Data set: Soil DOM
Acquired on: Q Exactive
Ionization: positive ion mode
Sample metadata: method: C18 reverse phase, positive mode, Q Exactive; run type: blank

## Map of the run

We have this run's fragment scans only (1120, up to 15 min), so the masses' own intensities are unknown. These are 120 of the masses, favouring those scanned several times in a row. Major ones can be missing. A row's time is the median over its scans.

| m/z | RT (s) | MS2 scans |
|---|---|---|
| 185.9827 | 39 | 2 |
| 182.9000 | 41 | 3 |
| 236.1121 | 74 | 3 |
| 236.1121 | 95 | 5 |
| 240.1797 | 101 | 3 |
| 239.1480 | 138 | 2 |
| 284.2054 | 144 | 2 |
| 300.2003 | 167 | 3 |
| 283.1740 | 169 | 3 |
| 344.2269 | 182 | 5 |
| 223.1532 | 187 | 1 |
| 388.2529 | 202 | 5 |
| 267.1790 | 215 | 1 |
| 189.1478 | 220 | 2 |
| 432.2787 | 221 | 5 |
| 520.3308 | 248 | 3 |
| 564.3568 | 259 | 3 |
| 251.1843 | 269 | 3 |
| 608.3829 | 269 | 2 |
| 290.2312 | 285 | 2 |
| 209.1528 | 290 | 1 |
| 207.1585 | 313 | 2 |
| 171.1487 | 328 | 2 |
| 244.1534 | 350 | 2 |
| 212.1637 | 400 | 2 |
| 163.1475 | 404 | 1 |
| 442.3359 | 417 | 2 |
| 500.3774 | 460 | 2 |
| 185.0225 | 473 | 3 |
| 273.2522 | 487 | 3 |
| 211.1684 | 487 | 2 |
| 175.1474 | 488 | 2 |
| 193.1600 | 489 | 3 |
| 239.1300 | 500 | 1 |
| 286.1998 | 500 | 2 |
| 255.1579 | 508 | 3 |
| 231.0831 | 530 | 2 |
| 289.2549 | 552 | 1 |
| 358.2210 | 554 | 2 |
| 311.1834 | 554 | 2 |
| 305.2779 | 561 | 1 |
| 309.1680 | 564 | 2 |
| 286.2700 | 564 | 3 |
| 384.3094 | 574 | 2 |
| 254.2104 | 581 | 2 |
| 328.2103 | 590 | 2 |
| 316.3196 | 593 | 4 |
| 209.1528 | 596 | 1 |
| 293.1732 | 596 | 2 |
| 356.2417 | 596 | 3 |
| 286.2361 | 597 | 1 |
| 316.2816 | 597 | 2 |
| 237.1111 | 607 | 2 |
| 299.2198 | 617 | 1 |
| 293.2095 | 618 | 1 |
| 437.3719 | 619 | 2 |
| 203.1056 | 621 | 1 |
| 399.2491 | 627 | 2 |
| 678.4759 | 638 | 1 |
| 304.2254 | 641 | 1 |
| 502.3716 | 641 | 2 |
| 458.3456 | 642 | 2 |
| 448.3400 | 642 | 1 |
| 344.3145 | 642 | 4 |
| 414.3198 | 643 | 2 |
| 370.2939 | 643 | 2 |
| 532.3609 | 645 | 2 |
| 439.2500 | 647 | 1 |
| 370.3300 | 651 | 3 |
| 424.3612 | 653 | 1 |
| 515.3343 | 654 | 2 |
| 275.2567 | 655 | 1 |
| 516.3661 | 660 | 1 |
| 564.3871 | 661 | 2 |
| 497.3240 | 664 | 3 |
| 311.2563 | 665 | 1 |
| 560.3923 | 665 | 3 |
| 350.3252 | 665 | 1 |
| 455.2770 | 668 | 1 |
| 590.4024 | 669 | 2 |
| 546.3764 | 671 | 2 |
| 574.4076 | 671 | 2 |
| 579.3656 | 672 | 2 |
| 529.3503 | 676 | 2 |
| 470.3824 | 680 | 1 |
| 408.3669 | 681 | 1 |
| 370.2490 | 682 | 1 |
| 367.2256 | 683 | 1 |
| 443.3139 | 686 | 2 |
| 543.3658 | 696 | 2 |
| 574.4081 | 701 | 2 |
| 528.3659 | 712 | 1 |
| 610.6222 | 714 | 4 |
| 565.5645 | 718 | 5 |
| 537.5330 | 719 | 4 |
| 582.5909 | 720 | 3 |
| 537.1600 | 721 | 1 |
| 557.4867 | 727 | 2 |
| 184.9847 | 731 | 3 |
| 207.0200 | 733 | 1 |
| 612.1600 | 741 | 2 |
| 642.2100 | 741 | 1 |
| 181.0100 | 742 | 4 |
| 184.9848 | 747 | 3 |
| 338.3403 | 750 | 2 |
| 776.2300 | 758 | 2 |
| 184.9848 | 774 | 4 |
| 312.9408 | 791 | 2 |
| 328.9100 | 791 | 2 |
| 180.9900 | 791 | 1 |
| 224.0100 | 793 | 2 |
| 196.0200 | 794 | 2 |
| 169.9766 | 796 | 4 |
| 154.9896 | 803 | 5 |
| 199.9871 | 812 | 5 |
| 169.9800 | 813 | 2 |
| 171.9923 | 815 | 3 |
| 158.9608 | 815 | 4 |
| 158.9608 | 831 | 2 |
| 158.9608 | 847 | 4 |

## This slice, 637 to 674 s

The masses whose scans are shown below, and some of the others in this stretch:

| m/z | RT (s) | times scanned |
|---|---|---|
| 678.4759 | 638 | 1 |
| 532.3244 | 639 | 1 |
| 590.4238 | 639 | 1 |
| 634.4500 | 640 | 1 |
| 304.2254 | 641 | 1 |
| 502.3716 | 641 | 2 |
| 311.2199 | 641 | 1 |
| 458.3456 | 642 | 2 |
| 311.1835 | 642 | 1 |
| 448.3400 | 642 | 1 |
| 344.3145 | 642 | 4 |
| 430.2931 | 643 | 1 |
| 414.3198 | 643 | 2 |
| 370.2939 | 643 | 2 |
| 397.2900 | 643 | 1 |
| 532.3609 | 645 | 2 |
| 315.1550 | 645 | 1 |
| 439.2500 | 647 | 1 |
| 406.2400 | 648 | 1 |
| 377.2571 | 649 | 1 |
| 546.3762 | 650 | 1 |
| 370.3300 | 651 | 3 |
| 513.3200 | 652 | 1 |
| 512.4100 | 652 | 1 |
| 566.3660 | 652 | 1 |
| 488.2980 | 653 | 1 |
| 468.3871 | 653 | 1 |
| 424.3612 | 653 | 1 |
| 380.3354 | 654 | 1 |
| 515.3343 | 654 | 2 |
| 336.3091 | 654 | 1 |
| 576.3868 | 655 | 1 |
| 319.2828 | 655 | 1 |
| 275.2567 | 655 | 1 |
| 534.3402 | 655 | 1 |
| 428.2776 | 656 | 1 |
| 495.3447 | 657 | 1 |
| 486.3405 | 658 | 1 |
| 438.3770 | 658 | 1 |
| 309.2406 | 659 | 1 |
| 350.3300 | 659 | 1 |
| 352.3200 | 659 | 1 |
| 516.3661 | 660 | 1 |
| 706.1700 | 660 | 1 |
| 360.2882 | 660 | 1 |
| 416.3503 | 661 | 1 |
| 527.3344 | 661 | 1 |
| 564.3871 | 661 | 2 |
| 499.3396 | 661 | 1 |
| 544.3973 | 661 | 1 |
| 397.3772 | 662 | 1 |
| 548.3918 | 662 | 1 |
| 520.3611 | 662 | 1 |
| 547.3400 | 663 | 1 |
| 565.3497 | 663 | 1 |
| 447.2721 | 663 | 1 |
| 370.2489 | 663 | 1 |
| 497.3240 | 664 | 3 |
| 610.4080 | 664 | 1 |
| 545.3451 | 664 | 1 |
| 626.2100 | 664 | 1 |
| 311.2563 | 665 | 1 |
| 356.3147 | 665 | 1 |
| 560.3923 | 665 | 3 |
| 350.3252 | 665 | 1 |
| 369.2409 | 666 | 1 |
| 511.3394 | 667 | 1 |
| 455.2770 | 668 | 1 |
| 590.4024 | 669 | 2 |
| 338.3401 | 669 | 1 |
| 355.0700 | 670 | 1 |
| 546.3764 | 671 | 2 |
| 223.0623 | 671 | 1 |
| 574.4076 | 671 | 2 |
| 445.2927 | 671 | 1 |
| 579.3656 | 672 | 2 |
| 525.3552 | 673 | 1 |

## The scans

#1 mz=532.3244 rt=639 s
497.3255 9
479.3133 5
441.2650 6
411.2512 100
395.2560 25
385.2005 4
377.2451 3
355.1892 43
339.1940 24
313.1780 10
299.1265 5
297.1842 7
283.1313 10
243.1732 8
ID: Ranked ion formulas (unconfirmed): C30H46NO7+, score 0.82. Assuming C30H46NO7+: fragment formulas: 411.2512 C26H35O4+, 395.2560 C26H35O3+, 355.1892 C22H27O4+, 339.1940 C22H27O3+, 313.1780 C20H25O3+, 299.1265 C18H19O4+, 297.1842 C20H25O2+, 283.1313 C18H19O3+, 243.1732 C17H23O+.

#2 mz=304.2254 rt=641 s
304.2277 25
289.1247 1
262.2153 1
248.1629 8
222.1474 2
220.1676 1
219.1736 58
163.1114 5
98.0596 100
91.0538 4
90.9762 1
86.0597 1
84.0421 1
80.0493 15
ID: Composition C19H30NO2+; not identified further. Estimated probability 0.96. Class: Benzene and substituted derivatives.
Annotated peaks: 304.2277 C19H30NO2+ (precursor); 248.1629 C15H22NO2+ (C4H8 lost); 219.1736 C15H23O+ (C4H7NO lost); 163.1114 C11H15O+; 98.0596 C5H8NO+; 91.0538 C7H7+; 80.0493 C5H6N+

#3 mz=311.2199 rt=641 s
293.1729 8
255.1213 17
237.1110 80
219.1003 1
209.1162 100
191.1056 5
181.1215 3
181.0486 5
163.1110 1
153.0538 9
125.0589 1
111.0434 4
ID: Tentative composition C18H31O4+. The call may need more than this one scan. Estimated probability 0.53.
Annotated peaks: 209.1162 C12H17O3+; 153.0538 C8H9O3+; 111.0434 C6H7O2+

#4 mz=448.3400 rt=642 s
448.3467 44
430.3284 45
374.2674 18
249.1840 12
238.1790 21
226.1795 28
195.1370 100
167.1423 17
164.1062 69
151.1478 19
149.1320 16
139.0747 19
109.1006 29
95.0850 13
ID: Composition C27H46NO4+; not identified further. Estimated probability 0.96.
Annotated peaks: 430.3284 C27H44NO3+ (H2O lost); 374.2674 C23H36NO3+ (C4H10O lost); 249.1840 C16H25O2+; 238.1790 C14H24NO2+; 226.1795 C13H24NO2+; 195.1370 C12H19O2+; 167.1423 C11H19O+; 164.1062 C10H14NO+; 151.1478 C11H19+; 149.1320 C11H17+; 139.0747 C8H11O2+; 109.1006 C8H13+; 95.0850 C7H11+

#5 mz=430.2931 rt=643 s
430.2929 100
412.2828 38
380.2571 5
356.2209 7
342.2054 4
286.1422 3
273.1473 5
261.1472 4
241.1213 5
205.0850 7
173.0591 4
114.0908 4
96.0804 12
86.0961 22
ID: Composition C26H40NO4+; not identified further. Estimated probability 0.99.
Annotated peaks: 430.2929 C26H40NO4+ (precursor); 412.2828 C26H38NO3+ (H2O lost); 380.2571 C25H34NO2+; 356.2209 C22H30NO3+ (C4H10O lost); 342.2054 C21H28NO3+ (C5H12O lost); 286.1422 C17H20NO3+; 273.1473 C17H21O3+; 261.1472 C16H21O3+; 241.1213 C16H17O2+; 205.0850 C12H13O3+; 173.0591 C11H9O2+; 114.0908 C6H12NO+; 96.0804 C6H10N+; 86.0961 C5H12N+

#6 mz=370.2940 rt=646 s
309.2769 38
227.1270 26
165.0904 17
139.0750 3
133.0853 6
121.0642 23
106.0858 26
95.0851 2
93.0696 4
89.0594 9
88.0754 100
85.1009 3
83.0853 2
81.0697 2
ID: Composition C21H40NO4+; not identified further. Estimated probability 0.91.
Annotated peaks: 309.2769 C20H37O2+ (CH3NO2 lost); 227.1270 C12H19O4+; 165.0904 C10H13O2+; 121.0642 C8H9O+

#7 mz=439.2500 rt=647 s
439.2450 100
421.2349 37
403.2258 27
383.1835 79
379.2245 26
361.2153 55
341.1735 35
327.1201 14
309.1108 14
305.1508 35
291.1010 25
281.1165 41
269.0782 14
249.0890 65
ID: No confident match or formula.

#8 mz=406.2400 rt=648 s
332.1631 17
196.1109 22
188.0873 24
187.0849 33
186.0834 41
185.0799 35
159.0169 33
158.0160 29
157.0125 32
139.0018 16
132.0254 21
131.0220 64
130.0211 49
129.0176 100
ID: Small ions: 157.0125 C6H5O5+, 129.0176 C5H5O4+.

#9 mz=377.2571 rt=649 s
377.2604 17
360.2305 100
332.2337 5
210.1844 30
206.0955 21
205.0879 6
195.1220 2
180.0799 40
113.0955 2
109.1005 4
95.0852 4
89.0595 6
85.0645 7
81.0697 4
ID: Tentative composition C25H33N2O+. Estimated probability 0.51.
Annotated peaks: 377.2604 C25H33N2O+ (precursor); 360.2305 C25H30NO+ (NH3 lost); 210.1844 C13H24NO+; 206.0955 C15H12N+; 180.0799 C13H10N+; 109.1005 C8H13+; 95.0852 C7H11+; 85.0645 C5H9O+; 81.0697 C6H9+

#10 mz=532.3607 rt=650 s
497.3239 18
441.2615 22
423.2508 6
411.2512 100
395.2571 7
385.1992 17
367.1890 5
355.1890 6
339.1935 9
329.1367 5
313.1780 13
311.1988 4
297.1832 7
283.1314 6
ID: Tentative composition C31H50NO6+. Another ion of the same compound would help confirm this. Much of the strong signal is not assigned to this ion.

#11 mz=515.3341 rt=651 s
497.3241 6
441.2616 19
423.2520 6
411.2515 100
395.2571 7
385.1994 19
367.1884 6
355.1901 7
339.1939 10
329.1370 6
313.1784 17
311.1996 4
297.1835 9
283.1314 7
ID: Composition C31H47O6+; not identified further. Estimated probability 0.90.
Annotated peaks: 497.3241 C31H45O5+ (H2O lost); 441.2616 C27H37O5+ (C4H10O lost); 411.2515 C26H35O4+; 395.2571 C26H35O3+; 385.1994 C23H29O5+; 355.1901 C22H27O4+; 339.1939 C22H27O3+; 329.1370 C19H21O5+; 313.1784 C20H25O3+; 311.1996 C21H27O2+; 297.1835 C20H25O2+; 283.1314 C18H19O3+

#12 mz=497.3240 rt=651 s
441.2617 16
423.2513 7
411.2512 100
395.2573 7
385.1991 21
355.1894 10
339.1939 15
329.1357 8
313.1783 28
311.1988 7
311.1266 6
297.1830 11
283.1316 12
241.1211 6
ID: Composition C31H45O5+; not identified further. Estimated probability 0.94.
Annotated peaks: 441.2617 C27H37O5+ (C4H8 lost); 423.2513 C27H35O4+ (C4H10O lost); 411.2512 C26H35O4+ (C5H10O lost); 395.2573 C26H35O3+; 385.1991 C23H29O5+; 355.1894 C22H27O4+; 339.1939 C22H27O3+; 313.1783 C20H25O3+; 311.1988 C21H27O2+; 311.1266 C19H19O4+; 297.1830 C20H25O2+; 283.1316 C18H19O3+; 241.1211 C16H17O2+

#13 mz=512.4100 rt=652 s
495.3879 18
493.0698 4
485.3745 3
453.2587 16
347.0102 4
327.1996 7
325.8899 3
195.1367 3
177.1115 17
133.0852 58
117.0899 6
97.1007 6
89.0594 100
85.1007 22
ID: Small ions: 133.0852 C6H13O3+, 97.1007 C7H13+, 89.0594 C4H9O2+, 85.1007 C6H13+.

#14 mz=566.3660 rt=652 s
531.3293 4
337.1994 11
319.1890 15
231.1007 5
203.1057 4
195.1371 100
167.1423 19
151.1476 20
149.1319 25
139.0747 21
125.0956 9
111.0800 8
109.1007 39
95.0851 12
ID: Tentative composition C31H52NO8+. Estimated probability 0.82.
Annotated peaks: 531.3293 C31H47O7+ (H2O + NH3 lost); 337.1994 C19H29O5+; 319.1890 C19H27O4+; 231.1007 C14H15O3+; 203.1057 C13H15O2+; 195.1371 C12H19O2+; 167.1423 C11H19O+; 151.1476 C11H19+; 149.1319 C11H17+; 139.0747 C8H11O2+; 125.0956 C8H13O+; 111.0800 C7H11O+; 109.1007 C8H13+; 95.0851 C7H11+

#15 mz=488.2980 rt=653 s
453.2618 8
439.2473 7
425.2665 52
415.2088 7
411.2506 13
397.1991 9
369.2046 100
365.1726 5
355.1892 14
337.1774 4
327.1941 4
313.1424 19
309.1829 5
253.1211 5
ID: Tentative composition C28H42NO6+. Estimated probability 0.83.
Annotated peaks: 453.2618 C28H37O5+ (H2O + NH3 lost); 439.2473 C27H35O5+; 425.2665 C27H37O4+ (CH5NO2 lost); 415.2088 C24H31O6+ (C4H11N lost); 411.2506 C26H35O4+ (C2H7NO2 lost); 369.2046 C23H29O4+; 355.1892 C22H27O4+; 327.1941 C21H27O3+; 313.1424 C19H21O4+; 309.1829 C21H25O2+; 253.1211 C17H17O2+

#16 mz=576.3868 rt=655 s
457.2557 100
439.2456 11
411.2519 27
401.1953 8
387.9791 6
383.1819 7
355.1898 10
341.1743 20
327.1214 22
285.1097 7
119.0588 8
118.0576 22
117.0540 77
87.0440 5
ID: Small ions: 117.0540 C5H9O3+, 87.0440 C4H7O2+.

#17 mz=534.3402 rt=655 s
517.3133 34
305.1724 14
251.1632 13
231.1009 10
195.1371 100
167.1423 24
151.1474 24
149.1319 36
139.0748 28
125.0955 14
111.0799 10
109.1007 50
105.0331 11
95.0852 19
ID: Tentative composition C30H48NO7+. Estimated probability 0.86.
Annotated peaks: 517.3133 C30H45O7+ (NH3 lost); 305.1724 C18H25O4+; 251.1632 C15H23O3+; 231.1009 C14H15O3+; 195.1371 C12H19O2+; 167.1423 C11H19O+; 151.1474 C11H19+; 149.1319 C11H17+; 139.0748 C8H11O2+; 125.0955 C8H13O+; 111.0799 C7H11O+; 109.1007 C8H13+; 105.0331 C7H5O+; 95.0852 C7H11+

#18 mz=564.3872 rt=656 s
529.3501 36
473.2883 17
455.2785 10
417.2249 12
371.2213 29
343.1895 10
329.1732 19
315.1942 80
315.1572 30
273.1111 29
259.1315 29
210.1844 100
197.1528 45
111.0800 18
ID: Tentative composition C32H54NO7+. Estimated probability 0.63.
Annotated peaks: 529.3501 C32H49O6+ (H2O + NH3 lost); 315.1942 C20H27O3+; 273.1111 C16H17O4+; 259.1315 C16H19O3+; 210.1844 C13H24NO+; 197.1528 C12H21O2+; 111.0800 C7H11O+

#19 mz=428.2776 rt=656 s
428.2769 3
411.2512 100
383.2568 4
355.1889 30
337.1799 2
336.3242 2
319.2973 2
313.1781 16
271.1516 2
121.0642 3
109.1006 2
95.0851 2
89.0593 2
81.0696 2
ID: Composition C26H38NO4+; not identified further. Estimated probability 0.99.
Annotated peaks: 428.2769 C26H38NO4+ (precursor); 411.2512 C26H35O4+ (NH3 lost); 355.1889 C22H27O4+ (C4H11N lost); 313.1781 C20H25O3+

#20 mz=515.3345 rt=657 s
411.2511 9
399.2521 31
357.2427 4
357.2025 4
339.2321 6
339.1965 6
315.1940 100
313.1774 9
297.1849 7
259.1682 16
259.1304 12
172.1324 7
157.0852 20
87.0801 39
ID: Tentative composition C31H47O6+. Estimated probability 0.84.
Annotated peaks: 411.2511 C26H35O4+; 399.2521 C25H35O4+; 315.1940 C20H27O3+; 313.1774 C20H25O3+; 259.1682 C17H23O2+; 157.0852 C8H13O3+; 87.0801 C5H11O+
Possible structures for C31H46O6 [M+H]+ (probability): COc1oc(CC=C(C)CC=CC(C)=CC(C)OC(=O)OC2CC(C)CCC2C(C)C)c(C)c(=O)c1C: 0.14; CC(C)C1=CC2CC3(C=O)C4CCC(C)C4CC2(COC2CC4C(C(C)C)COC4C(C)O2)C13C(=O)O: 0.04; none of these: 0.82

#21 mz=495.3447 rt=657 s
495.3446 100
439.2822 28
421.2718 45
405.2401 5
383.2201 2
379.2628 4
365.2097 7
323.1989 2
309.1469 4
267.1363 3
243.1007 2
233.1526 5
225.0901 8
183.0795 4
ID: Tentative composition C32H47O4+. Estimated probability 0.82.
Annotated peaks: 495.3446 C32H47O4+ (precursor); 439.2822 C28H39O4+ (C4H8 lost); 421.2718 C28H37O3+ (C4H10O lost); 379.2628 C26H35O2+; 365.2097 C24H29O3+; 323.1989 C22H27O2+; 309.1469 C20H21O3+; 267.1363 C18H19O2+; 243.1007 C15H15O3+; 233.1526 C15H21O2+; 225.0901 C15H13O2+; 183.0795 C13H11O+

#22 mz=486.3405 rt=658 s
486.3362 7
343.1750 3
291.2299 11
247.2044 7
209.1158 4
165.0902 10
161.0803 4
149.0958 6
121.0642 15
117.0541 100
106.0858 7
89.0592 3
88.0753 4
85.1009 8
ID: [M+NH4]+ of C26H44O7; a weak lead is CCCCCCCCCc1ccc(OCCOCCOCCOCCOCC(=O)OC)cc1 or something close to it. Estimated probability 0.51.
Annotated peaks: 486.3362 C26H48NO7+ (precursor); 291.2299 C19H31O2+; 247.2044 C17H27O+; 165.0902 C10H13O2+; 149.0958 C10H13O+; 121.0642 C8H9O+; 117.0541 C5H9O3+; 85.1009 C6H13+

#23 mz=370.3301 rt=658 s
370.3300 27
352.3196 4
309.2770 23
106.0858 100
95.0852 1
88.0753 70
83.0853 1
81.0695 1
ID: [M+H]+ of FA 18:1 amide of diethanolamine, C22H43NO3. Estimated probability 0.92.
Annotated peaks: 370.3300 C22H44NO3+ (precursor); 309.2770 C20H37O2+ (C2H7NO lost); 106.0858 C4H12NO2+; 88.0753 C4H10NO+

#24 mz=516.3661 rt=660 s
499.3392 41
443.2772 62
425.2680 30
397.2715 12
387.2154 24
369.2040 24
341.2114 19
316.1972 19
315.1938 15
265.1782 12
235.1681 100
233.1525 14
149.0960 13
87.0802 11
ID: Composition C31H50NO5+; not identified further. Estimated probability 0.91.
Annotated peaks: 499.3392 C31H47O5+ (NH3 lost); 443.2772 C27H39O5+ (C4H11N lost); 397.2715 C26H37O3+; 387.2154 C23H31O5+; 315.1938 C20H27O3+; 265.1782 C16H25O3+; 235.1681 C15H23O2+; 233.1525 C15H21O2+; 149.0960 C10H13O+; 87.0802 C5H11O+

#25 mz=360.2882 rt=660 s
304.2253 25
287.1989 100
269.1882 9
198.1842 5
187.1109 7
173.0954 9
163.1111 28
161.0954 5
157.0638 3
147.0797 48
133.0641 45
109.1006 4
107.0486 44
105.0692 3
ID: Tentative composition C23H38NO2+. Estimated probability 0.63.
Annotated peaks: 304.2253 C19H30NO2+ (C4H8 lost); 287.1989 C19H27O2+ (C4H11N lost); 198.1842 C12H24NO+; 187.1109 C13H15O+; 173.0954 C12H13O+; 163.1111 C11H15O+; 161.0954 C11H13O+; 147.0797 C10H11O+; 133.0641 C9H9O+; 109.1006 C8H13+; 107.0486 C7H7O+

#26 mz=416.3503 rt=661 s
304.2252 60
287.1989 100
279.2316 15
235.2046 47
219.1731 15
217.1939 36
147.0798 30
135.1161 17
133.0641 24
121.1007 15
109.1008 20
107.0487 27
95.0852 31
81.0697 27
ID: Tentative composition C27H46NO2+. Estimated probability 0.88.
Annotated peaks: 304.2252 C19H30NO2+; 287.1989 C19H27O2+; 279.2316 C18H31O2+; 235.2046 C16H27O+; 219.1731 C15H23O+; 217.1939 C16H25+; 147.0798 C10H11O+; 135.1161 C10H15+; 133.0641 C9H9O+; 121.1007 C9H13+; 109.1008 C8H13+; 107.0487 C7H7O+; 95.0852 C7H11+; 81.0697 C6H9+

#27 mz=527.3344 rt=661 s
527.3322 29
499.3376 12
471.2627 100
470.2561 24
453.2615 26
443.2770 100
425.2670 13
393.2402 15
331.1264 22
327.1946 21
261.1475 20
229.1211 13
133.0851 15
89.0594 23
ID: Tentative composition C32H47O6+. Estimated probability 0.60.
Annotated peaks: 527.3322 C32H47O6+ (precursor); 453.2615 C28H37O5+ (C4H10O lost); 443.2770 C27H39O5+ (C5H8O lost); 425.2670 C27H37O4+; 393.2402 C26H33O3+; 327.1946 C21H27O3+; 261.1475 C16H21O3+; 229.1211 C15H17O2+

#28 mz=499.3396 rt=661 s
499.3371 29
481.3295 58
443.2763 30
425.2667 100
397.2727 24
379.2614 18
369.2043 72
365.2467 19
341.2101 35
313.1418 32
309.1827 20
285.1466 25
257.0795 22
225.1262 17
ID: Tentative composition C31H47O5+. Another ion of the same compound would help confirm this. Estimated probability 0.86.
Annotated peaks: 499.3371 C31H47O5+ (precursor); 481.3295 C31H45O4+ (H2O lost); 443.2763 C27H39O5+ (C4H8 lost); 425.2667 C27H37O4+ (C4H10O lost); 397.2727 C26H37O3+; 379.2614 C26H35O2+; 369.2043 C23H29O4+; 365.2467 C25H33O2+; 341.2101 C22H29O3+; 313.1418 C19H21O4+; 309.1827 C21H25O2+; 285.1466 C18H21O3+; 257.0795 C15H13O4+; 225.1262 C16H17O+

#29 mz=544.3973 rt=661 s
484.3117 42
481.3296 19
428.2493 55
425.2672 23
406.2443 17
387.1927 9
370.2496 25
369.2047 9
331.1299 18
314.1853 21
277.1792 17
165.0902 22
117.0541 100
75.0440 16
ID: Tentative composition C33H54NO5+. Estimated probability 0.69.
Annotated peaks: 481.3296 C31H45O4+; 370.2496 C24H34O3+•; 314.1853 C20H26O3+•; 277.1792 C17H25O3+; 165.0902 C10H13O2+; 117.0541 C5H9O3+; 75.0440 C3H7O2+

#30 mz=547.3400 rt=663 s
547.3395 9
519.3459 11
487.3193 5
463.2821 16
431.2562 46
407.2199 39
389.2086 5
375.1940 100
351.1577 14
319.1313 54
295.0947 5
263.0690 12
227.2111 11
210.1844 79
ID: Tentative composition C35H47O5+. Another ion of the same compound would help confirm this. Estimated probability 0.80.
Annotated peaks: 547.3395 C35H47O5+ (precursor); 519.3459 C34H47O4+ (CO lost); 487.3193 C33H43O3+ (C2H4O2 lost); 463.2821 C30H39O4+ (C5H8O lost); 431.2562 C29H35O3+; 407.2199 C26H31O4+; 389.2086 C26H29O3+; 375.1940 C25H27O3+; 351.1577 C22H23O4+; 319.1313 C21H19O3+; 295.0947 C18H15O4+; 263.0690 C17H11O3+

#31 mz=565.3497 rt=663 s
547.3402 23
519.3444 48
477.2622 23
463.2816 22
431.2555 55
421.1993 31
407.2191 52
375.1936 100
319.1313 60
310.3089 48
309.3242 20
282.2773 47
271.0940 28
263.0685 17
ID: Tentative composition C35H49O6+. Estimated probability 0.84.
Annotated peaks: 547.3402 C35H47O5+ (H2O lost); 519.3444 C34H47O4+ (CH2O2 lost); 477.2622 C30H37O5+ (C5H12O lost); 463.2816 C30H39O4+; 431.2555 C29H35O3+; 421.1993 C26H29O5+; 407.2191 C26H31O4+; 375.1936 C25H27O3+; 319.1313 C21H19O3+; 263.0685 C17H11O3+

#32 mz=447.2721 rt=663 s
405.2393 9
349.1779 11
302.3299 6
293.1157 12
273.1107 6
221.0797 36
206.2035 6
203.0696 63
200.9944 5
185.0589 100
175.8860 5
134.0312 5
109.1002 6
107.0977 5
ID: Tentative composition C26H39O6+. Estimated probability 0.86. Class: Prenol lipids.
Annotated peaks: 349.1779 C23H25O3+; 273.1107 C16H17O4+; 221.0797 C12H13O4+; 203.0696 C12H11O3+; 185.0589 C12H9O2+; 109.1002 C8H13+

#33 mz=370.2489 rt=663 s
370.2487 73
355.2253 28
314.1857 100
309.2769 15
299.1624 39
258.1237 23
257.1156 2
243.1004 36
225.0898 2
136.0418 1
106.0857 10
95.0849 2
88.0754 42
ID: Ranked ion formulas (unconfirmed): C20H37NO3P+, score 0.17. Losses from the precursor: C4H8 to 314.1857. Small ions: 106.0857 C4H12NO2+, 88.0754 C4H10NO+.

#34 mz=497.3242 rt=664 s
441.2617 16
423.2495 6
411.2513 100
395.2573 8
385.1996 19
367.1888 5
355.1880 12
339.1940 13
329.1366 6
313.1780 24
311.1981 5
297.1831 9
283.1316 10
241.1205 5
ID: Composition C31H45O5+; not identified further. Estimated probability 0.94.
Annotated peaks: 441.2617 C27H37O5+ (C4H8 lost); 411.2513 C26H35O4+ (C5H10O lost); 395.2573 C26H35O3+; 385.1996 C23H29O5+; 367.1888 C23H27O4+; 355.1880 C22H27O4+; 339.1940 C22H27O3+; 329.1366 C19H21O5+; 313.1780 C20H25O3+; 311.1981 C21H27O2+; 297.1831 C20H25O2+; 283.1316 C18H19O3+; 241.1205 C16H17O2+

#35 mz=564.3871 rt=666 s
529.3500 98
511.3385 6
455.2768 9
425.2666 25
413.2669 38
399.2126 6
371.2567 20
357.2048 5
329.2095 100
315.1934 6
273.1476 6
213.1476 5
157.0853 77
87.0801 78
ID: Tentative composition C32H54NO7+. Estimated probability 0.77.
Annotated peaks: 529.3500 C32H49O6+ (H2O + NH3 lost); 511.3385 C32H47O5+ (2 H2O + NH3 lost); 371.2567 C24H35O3+; 329.2095 C21H29O3+; 315.1934 C20H27O3+; 273.1476 C17H21O3+; 213.1476 C12H21O3+; 157.0853 C8H13O3+; 87.0801 C5H11O+

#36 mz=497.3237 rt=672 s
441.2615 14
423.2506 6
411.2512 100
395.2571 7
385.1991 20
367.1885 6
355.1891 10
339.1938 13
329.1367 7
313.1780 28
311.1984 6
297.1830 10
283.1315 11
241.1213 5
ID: Composition C31H45O5+; not identified further. Estimated probability 0.94.
Annotated peaks: 441.2615 C27H37O5+ (C4H8 lost); 423.2506 C27H35O4+ (C4H10O lost); 411.2512 C26H35O4+ (C5H10O lost); 395.2571 C26H35O3+; 385.1991 C23H29O5+; 367.1885 C23H27O4+; 355.1891 C22H27O4+; 339.1938 C22H27O3+; 329.1367 C19H21O5+; 313.1780 C20H25O3+; 311.1984 C21H27O2+; 297.1830 C20H25O2+; 283.1315 C18H19O3+; 241.1213 C16H17O2+

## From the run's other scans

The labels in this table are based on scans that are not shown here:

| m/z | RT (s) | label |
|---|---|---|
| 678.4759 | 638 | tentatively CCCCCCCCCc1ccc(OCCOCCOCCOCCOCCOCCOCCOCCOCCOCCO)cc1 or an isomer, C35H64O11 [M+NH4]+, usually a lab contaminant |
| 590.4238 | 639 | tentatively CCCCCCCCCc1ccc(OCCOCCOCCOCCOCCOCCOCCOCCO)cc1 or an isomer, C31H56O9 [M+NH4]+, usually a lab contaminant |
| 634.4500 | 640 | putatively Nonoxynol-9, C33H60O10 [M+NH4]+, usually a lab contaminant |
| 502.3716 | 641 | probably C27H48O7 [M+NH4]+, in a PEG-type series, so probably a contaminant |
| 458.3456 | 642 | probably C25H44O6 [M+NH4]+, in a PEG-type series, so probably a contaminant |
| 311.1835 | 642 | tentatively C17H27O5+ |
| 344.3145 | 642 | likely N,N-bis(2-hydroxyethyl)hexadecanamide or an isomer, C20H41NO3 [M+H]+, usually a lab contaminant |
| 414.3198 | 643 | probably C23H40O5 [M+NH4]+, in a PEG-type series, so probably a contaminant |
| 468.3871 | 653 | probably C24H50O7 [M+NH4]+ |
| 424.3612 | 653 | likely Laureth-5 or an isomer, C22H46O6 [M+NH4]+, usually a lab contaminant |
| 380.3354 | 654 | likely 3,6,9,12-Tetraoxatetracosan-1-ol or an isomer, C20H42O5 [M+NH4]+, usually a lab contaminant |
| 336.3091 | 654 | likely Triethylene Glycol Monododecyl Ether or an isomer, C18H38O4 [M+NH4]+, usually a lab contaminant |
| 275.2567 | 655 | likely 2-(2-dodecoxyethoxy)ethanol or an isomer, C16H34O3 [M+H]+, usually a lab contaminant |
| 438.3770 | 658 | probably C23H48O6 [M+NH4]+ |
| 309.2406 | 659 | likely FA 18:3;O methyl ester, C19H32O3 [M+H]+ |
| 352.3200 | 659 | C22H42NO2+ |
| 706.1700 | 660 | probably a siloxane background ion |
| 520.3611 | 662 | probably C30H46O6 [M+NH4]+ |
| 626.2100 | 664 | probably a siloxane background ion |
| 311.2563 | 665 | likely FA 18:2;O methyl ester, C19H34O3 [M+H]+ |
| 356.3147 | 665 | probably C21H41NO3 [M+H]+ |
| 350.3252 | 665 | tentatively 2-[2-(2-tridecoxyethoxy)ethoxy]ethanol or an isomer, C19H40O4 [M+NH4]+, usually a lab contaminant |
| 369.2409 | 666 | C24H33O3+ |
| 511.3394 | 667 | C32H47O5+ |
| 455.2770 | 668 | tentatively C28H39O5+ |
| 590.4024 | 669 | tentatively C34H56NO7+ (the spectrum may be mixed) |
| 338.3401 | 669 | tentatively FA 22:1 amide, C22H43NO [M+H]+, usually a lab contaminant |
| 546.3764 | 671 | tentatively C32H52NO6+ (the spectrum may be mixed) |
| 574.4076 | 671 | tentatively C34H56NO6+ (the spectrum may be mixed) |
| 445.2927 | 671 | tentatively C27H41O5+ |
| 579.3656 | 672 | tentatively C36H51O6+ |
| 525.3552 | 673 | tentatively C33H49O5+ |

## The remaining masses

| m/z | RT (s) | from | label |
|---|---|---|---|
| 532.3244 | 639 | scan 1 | unlabelled |
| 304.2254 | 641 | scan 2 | C19H30NO2+ |
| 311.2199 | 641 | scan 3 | tentatively C18H31O4+ |
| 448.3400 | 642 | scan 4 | C27H46NO4+ |
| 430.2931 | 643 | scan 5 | C26H40NO4+ |
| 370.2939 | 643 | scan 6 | C21H40NO4+, in a PEG-type series, so probably a contaminant |
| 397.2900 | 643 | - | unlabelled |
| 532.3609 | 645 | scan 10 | tentatively C31H50NO6+ (the spectrum may be mixed) |
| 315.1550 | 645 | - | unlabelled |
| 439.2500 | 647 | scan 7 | unlabelled |
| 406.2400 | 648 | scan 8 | unlabelled |
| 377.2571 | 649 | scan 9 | tentatively C25H33N2O+ |
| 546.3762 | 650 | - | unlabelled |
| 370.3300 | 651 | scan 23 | FA 18:1 amide of diethanolamine, C22H43NO3 [M+H]+, usually a lab contaminant |
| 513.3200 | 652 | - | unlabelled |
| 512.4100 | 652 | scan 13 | unlabelled |
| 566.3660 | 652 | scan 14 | tentatively C31H52NO8+ |
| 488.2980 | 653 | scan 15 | tentatively C28H42NO6+ |
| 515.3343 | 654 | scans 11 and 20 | C31H47O6+ |
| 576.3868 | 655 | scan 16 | unlabelled |
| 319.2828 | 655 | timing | probably [M+H]+ of the molecule that gives 336.3091 (likely Triethylene Glycol Monododecyl Ether or an isomer), usually a lab contaminant |
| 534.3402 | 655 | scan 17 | tentatively C30H48NO7+ |
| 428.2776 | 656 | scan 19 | C26H38NO4+ |
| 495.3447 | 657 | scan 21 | tentatively C32H47O4+ |
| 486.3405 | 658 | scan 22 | tentatively CCCCCCCCCc1ccc(OCCOCCOCCOCCOCC(=O)OC)cc1 or an isomer, C26H44O7 [M+NH4]+, usually a lab contaminant |
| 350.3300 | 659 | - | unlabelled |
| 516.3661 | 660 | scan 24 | C31H50NO5+ |
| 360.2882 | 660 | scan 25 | tentatively C23H38NO2+ |
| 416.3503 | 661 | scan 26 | tentatively C27H46NO2+ |
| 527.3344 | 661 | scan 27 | tentatively C32H47O6+ |
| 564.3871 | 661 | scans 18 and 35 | tentatively C32H54NO7+ |
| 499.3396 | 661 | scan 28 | tentatively C31H47O5+ |
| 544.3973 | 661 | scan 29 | tentatively C33H54NO5+ |
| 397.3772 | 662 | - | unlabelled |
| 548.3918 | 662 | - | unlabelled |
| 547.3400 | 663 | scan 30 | tentatively C35H47O5+ |
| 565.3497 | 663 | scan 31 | tentatively C35H49O6+ |
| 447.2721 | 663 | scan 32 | tentatively C26H39O6+ |
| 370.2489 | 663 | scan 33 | unlabelled |
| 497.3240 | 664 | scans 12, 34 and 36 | C31H45O5+ |
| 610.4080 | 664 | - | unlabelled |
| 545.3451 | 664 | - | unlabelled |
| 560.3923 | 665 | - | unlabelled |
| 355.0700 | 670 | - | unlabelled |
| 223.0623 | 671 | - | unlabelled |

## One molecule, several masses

- At 654 s, 2 masses probably come from one molecule, likely Triethylene Glycol Monododecyl Ether or an isomer (C18H38O4), usually a lab contaminant: 336.3091 [M+NH4]+ and 319.2828 [M+H]+.